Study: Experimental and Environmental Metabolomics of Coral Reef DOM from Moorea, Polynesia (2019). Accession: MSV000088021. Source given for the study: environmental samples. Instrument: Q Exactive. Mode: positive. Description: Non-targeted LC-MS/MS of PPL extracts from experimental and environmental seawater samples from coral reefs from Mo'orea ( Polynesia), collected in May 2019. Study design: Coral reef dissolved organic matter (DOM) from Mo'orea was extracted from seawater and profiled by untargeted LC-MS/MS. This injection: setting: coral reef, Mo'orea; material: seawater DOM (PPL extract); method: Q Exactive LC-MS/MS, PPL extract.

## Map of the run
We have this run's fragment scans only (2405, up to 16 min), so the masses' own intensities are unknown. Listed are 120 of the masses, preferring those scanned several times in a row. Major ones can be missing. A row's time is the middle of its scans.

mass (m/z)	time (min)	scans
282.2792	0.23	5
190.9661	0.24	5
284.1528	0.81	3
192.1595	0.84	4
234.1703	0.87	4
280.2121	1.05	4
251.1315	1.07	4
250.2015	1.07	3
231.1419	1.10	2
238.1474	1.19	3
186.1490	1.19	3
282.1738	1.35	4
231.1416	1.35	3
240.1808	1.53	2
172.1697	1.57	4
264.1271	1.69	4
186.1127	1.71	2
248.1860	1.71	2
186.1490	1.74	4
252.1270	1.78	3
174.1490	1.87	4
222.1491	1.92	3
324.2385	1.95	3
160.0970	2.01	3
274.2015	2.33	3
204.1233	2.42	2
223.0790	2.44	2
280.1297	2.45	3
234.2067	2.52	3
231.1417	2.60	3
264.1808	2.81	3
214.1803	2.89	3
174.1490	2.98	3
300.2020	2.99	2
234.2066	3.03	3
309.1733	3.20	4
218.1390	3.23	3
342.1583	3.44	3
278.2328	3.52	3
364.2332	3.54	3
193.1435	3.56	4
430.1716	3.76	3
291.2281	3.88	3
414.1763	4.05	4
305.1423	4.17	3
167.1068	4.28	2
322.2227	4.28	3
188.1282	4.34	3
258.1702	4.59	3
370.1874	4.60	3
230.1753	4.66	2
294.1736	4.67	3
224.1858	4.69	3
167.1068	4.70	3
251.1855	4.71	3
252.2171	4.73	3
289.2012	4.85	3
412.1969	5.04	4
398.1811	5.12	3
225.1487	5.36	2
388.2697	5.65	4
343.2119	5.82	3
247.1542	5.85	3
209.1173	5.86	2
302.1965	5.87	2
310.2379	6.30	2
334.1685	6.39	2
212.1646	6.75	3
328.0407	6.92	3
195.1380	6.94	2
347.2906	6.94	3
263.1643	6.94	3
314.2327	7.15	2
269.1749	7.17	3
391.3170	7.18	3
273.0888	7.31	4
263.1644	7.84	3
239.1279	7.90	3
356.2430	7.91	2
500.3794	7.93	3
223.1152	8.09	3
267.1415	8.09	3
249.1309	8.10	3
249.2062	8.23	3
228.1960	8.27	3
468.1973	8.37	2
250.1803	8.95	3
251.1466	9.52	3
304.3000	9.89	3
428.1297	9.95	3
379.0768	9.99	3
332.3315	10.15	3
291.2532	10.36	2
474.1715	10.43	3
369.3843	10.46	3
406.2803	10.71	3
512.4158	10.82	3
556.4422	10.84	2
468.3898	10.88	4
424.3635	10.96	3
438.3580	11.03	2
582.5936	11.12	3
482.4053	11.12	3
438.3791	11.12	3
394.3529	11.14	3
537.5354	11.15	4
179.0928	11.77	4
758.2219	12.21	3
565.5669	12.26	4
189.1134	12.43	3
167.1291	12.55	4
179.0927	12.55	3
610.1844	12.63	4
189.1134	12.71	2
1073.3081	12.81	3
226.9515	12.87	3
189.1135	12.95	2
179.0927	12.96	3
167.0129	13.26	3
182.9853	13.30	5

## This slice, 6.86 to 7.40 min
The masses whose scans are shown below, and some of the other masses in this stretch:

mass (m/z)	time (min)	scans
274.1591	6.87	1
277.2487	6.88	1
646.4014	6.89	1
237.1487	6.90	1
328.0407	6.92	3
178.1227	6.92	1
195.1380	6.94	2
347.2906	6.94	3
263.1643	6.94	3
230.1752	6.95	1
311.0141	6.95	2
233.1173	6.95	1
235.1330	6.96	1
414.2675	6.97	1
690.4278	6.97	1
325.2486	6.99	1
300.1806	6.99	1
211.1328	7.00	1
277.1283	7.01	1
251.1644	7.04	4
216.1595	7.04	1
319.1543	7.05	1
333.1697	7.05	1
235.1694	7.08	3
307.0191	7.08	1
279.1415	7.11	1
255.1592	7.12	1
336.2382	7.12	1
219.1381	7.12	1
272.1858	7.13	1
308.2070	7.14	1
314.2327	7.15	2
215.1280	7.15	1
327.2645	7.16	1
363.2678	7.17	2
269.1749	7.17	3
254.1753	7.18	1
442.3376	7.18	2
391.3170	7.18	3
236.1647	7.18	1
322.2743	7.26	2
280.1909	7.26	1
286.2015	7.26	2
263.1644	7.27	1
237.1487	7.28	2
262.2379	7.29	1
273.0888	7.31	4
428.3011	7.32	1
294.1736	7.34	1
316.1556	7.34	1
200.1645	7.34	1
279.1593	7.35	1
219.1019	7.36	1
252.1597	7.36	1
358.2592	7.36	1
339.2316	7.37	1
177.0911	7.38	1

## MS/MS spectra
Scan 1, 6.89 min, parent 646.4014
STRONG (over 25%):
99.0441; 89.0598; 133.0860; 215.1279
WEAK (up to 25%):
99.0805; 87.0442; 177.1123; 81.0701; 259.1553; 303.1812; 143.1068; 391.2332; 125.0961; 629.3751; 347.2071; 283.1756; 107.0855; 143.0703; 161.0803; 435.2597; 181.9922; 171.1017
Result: Ion C29H60NO14+, likely [M+NH4]+ of C29H56O14; structure open. Class: Carboxylic acids and derivatives.
Chance of each structure for C29H56O14 [M+NH4]+:
- 21% C#CCOCCOCCOCCOCCOCCOCCOCCOCCOCCOCCOCCOCCOCCO
- 79% something else

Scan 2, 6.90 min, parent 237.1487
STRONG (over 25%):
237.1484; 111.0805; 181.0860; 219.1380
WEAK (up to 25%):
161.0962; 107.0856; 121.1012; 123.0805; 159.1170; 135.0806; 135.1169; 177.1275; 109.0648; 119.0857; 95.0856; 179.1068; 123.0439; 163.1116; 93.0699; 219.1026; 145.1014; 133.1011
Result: Ion C14H21O3+, likely [M+H]+ of C14H20O3; structure open.

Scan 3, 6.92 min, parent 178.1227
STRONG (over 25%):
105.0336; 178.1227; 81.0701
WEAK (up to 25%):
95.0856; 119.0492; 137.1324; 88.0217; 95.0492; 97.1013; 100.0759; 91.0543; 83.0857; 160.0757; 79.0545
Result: The ion is C11H16NO+.

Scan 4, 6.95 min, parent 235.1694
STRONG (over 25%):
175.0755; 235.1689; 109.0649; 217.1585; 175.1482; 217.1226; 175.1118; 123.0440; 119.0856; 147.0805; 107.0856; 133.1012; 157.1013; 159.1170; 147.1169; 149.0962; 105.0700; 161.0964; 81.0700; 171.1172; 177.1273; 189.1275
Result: The ion is C15H23O2+.

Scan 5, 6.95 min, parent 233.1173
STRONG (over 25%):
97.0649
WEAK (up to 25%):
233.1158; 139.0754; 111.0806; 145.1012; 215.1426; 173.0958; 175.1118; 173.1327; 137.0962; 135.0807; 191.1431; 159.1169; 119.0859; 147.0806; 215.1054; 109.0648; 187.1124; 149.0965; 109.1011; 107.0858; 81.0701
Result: The ion is C14H17O3+.

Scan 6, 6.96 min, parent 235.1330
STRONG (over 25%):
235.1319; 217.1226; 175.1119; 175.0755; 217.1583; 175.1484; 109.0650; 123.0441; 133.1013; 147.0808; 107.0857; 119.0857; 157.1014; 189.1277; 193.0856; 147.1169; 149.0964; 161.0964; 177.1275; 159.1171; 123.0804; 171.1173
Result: The ion is C14H19O3+.

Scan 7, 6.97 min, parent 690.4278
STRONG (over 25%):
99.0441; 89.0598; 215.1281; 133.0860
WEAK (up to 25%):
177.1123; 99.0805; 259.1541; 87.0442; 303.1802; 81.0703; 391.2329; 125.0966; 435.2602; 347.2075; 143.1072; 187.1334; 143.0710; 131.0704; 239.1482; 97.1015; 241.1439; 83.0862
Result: Ion C31H64NO15+, likely [M+NH4]+ of C31H60O15; structure open.
Chance of each structure for C31H60O15 [M+NH4]+:
- 18% C#CCOCCOCCOCCOCCOCCOCCOCCOCCOCCOCCOCCOCCOCCOCCO
- 6% C=CC(=O)OCCOCCOCCOCCOCCOCCOCCOCCOCCOCCOCCOCCOCCOCC
- 76% something else

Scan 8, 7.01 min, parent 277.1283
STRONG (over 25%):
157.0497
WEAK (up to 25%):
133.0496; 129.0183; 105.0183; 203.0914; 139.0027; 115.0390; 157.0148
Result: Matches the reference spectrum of Triethyl citrate. Formula C12H20O7, ion [M+H]+, structure OC(CC(=O)OCC)(CC(=O)OCC)C(=O)OCC. Compound class: Carboxylic acids and derivatives.

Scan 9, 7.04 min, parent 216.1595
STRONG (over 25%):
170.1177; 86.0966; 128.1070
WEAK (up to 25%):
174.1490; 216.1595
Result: C11H21NO3, seen as [M+H]+; assigned to Ethyl 3-(N-butylacetamido)propionate, CCCCN(CCC(=O)OCC)C(C)=O. Class: Carboxylic acids and derivatives.
Chance of each structure for C11H21NO3 [M+H]+:
- 96% Ethyl 3-(N-butylacetamido)propionate, CCCCN(CCC(=O)OCC)C(C)=O
- 4% something else

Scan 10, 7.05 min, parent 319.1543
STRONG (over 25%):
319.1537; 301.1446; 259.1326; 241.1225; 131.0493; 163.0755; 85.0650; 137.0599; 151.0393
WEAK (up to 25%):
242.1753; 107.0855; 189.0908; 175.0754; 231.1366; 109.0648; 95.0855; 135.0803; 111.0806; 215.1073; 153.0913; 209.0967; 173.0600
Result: The ion is C18H23O5+.

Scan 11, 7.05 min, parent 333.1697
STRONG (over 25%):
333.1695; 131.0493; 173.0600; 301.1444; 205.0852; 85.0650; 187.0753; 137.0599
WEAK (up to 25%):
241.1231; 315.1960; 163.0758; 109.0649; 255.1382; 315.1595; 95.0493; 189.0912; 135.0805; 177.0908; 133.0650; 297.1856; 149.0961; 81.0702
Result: The ion is C19H25O5+.

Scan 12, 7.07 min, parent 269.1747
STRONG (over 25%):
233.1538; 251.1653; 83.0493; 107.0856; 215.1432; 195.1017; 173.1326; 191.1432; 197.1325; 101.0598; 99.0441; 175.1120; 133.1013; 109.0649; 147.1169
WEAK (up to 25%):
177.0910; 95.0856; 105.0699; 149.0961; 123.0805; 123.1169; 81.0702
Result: Ion C15H25O4+, likely [M+H]+ of C15H24O4; structure open.

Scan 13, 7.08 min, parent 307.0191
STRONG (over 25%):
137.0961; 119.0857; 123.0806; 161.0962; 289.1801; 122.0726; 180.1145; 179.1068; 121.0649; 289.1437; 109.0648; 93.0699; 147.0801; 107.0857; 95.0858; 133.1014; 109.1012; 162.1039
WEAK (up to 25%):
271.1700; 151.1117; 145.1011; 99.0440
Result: Small ions: 99.0440 C5H7O2+, 95.0858 C7H11+, 93.0699 C7H9+.

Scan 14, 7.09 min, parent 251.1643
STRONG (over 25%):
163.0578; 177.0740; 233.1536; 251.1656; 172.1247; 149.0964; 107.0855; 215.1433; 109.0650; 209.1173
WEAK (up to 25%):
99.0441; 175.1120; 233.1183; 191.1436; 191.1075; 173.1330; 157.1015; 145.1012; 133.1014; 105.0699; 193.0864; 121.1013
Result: Ion C15H23O3+, likely [M+H]+ of C15H22O3; structure open.

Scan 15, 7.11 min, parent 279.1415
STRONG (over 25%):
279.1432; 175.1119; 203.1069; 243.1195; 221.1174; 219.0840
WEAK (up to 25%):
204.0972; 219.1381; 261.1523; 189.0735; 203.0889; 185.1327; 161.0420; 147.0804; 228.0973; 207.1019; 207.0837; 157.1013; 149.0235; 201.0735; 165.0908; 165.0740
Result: Best ion formula, uncertain: C16H23O2S+. This scan alone may not settle the call.

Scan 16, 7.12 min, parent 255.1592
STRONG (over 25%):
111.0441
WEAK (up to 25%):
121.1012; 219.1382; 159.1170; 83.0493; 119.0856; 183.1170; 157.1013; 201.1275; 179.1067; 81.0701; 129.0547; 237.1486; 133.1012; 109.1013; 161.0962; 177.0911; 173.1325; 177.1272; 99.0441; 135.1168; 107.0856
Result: The ion is C14H23O4+.

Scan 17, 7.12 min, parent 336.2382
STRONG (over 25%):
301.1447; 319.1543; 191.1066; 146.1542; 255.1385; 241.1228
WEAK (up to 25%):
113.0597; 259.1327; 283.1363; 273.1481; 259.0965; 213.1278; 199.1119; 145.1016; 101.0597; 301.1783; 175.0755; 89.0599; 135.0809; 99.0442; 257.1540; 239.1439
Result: Best ion formula, uncertain: C16H34NO6+. This scan alone may not settle the call. Some main peaks are unassigned, so the spectrum may be mixed.

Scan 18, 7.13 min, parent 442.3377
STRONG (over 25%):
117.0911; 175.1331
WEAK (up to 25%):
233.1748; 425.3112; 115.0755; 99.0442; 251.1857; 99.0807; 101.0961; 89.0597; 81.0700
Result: Likely PPG (7), CC(O)COC(C)COC(C)COC(C)COC(C)COC(C)COC(C)CO (C21H44O8, [M+NH4]+).
Chance of each structure for C21H44O8 [M+NH4]+:
- 75% PPG (7), CC(O)COC(C)COC(C)COC(C)COC(C)COC(C)COC(C)CO
- 4% CC(O)COCC(C)OCC(C)OCC(C)OCC(C)OCC(C)OCC(C)O
- 21% something else

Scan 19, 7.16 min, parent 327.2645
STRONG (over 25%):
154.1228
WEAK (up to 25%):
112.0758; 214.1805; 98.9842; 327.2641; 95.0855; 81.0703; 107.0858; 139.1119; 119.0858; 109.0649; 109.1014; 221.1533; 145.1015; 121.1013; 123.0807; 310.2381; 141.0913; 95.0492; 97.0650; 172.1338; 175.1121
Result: The ion is C18H35N2O3+.

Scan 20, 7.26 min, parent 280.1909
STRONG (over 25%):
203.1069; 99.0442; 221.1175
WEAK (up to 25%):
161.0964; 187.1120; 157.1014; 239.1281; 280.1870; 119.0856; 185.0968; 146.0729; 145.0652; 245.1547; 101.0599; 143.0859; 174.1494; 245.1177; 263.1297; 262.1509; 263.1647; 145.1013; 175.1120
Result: The ion is C16H26NO3+.

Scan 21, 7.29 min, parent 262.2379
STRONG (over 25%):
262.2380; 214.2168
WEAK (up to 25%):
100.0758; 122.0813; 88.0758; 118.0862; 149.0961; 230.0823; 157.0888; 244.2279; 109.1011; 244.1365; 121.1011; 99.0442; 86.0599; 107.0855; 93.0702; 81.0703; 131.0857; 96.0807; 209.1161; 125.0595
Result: The ion is C14H32NO3+.

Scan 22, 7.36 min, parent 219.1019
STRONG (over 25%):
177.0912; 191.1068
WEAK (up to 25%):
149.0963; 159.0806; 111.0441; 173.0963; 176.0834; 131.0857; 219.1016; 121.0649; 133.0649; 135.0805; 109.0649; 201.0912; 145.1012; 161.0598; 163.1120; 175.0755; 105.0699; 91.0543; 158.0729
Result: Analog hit: 7,8-dihydroxy-3,5,7-trimethyl-8H-isochromen-6-one | CC1=CC2=C(C)C(=O)C(C)(O)C(O)C2=CO1 | [M+H-H2O]+ | delta +14.0157 | +CH2. Ion formula C13H15O3+. Treat the relationship as a lead only.

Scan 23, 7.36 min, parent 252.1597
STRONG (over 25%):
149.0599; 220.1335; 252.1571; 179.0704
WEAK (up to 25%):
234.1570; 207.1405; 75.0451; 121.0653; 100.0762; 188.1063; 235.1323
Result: Tentative formulas, best first: C14H22NO3+ 0.88. If right, neutral C14H21NO3, [M+H]+. Losses from the precursor: CH4O to 220.1335.

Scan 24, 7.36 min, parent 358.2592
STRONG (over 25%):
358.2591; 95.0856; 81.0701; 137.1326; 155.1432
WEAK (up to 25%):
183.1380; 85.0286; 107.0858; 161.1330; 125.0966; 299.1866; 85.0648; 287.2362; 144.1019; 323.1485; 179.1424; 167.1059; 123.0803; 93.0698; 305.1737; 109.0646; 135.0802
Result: The ion is C19H36NO5+.

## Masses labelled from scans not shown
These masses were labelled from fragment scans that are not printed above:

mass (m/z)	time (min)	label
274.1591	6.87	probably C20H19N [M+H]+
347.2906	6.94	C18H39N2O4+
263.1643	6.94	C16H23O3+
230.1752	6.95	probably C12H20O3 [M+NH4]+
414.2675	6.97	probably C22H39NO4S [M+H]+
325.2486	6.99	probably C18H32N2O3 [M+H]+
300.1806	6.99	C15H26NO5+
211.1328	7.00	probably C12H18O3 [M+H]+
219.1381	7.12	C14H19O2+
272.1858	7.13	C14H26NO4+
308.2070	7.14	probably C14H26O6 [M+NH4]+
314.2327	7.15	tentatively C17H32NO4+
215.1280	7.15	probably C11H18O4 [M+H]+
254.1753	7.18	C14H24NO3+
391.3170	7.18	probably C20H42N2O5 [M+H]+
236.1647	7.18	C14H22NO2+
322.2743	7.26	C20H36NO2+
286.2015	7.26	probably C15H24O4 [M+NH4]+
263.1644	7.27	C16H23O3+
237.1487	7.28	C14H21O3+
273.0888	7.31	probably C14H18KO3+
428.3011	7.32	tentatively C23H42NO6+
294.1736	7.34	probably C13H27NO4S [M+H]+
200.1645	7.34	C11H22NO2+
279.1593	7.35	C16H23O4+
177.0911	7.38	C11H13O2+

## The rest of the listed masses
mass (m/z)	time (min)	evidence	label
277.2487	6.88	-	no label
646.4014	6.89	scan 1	probably C29H56O14 [M+NH4]+, in a PEG-type series, so probably a contaminant
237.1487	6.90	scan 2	probably C14H20O3 [M+H]+
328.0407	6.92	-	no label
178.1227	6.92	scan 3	C11H16NO+
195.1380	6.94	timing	probably [M+H-H2O]+ of the molecule that gives 230.1752 (C12H20O3)
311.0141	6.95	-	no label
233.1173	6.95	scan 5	C14H17O3+
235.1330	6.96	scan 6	C14H19O3+
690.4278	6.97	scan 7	probably C31H60O15 [M+NH4]+, in a PEG-type series, so probably a contaminant
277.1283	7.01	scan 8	putatively Triethyl citrate, C12H20O7 [M+H]+, usually a lab contaminant
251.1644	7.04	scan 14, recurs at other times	probably C15H22O3 [M+H]+ (perhaps background, or a peak's tail)
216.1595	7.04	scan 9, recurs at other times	Ethyl 3-(N-butylacetamido)propionate, C11H21NO3 [M+H]+ (perhaps background, or a peak's tail)
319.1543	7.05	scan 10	C18H23O5+
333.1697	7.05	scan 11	C19H25O5+
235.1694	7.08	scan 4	C15H23O2+
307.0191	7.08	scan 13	no label
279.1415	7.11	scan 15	tentatively C16H23O2S+
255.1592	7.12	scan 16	C14H23O4+
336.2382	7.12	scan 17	tentatively C16H34NO6+ (the spectrum may be mixed)
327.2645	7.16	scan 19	C18H35N2O3+
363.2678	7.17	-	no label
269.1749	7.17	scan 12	probably C15H24O4 [M+H]+
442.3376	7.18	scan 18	likely PPG (7), C21H44O8 [M+NH4]+, usually a lab contaminant
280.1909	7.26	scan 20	C16H26NO3+
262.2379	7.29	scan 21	C14H32NO3+
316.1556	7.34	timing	probably [M+Na]+ of the molecule that gives 294.1736 (C13H27NO4S)
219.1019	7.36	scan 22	C13H15O3+
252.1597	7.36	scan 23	no label
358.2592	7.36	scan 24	C19H36NO5+
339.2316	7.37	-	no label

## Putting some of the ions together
- At 6.95 min, 2 masses probably come from one molecule, C12H20O3: 230.1752 [M+NH4]+ and 195.1380 [M+H-H2O]+.
- At 7.34 min, 2 masses probably come from one molecule, C13H27NO4S: 294.1736 [M+H]+ and 316.1556 [M+Na]+.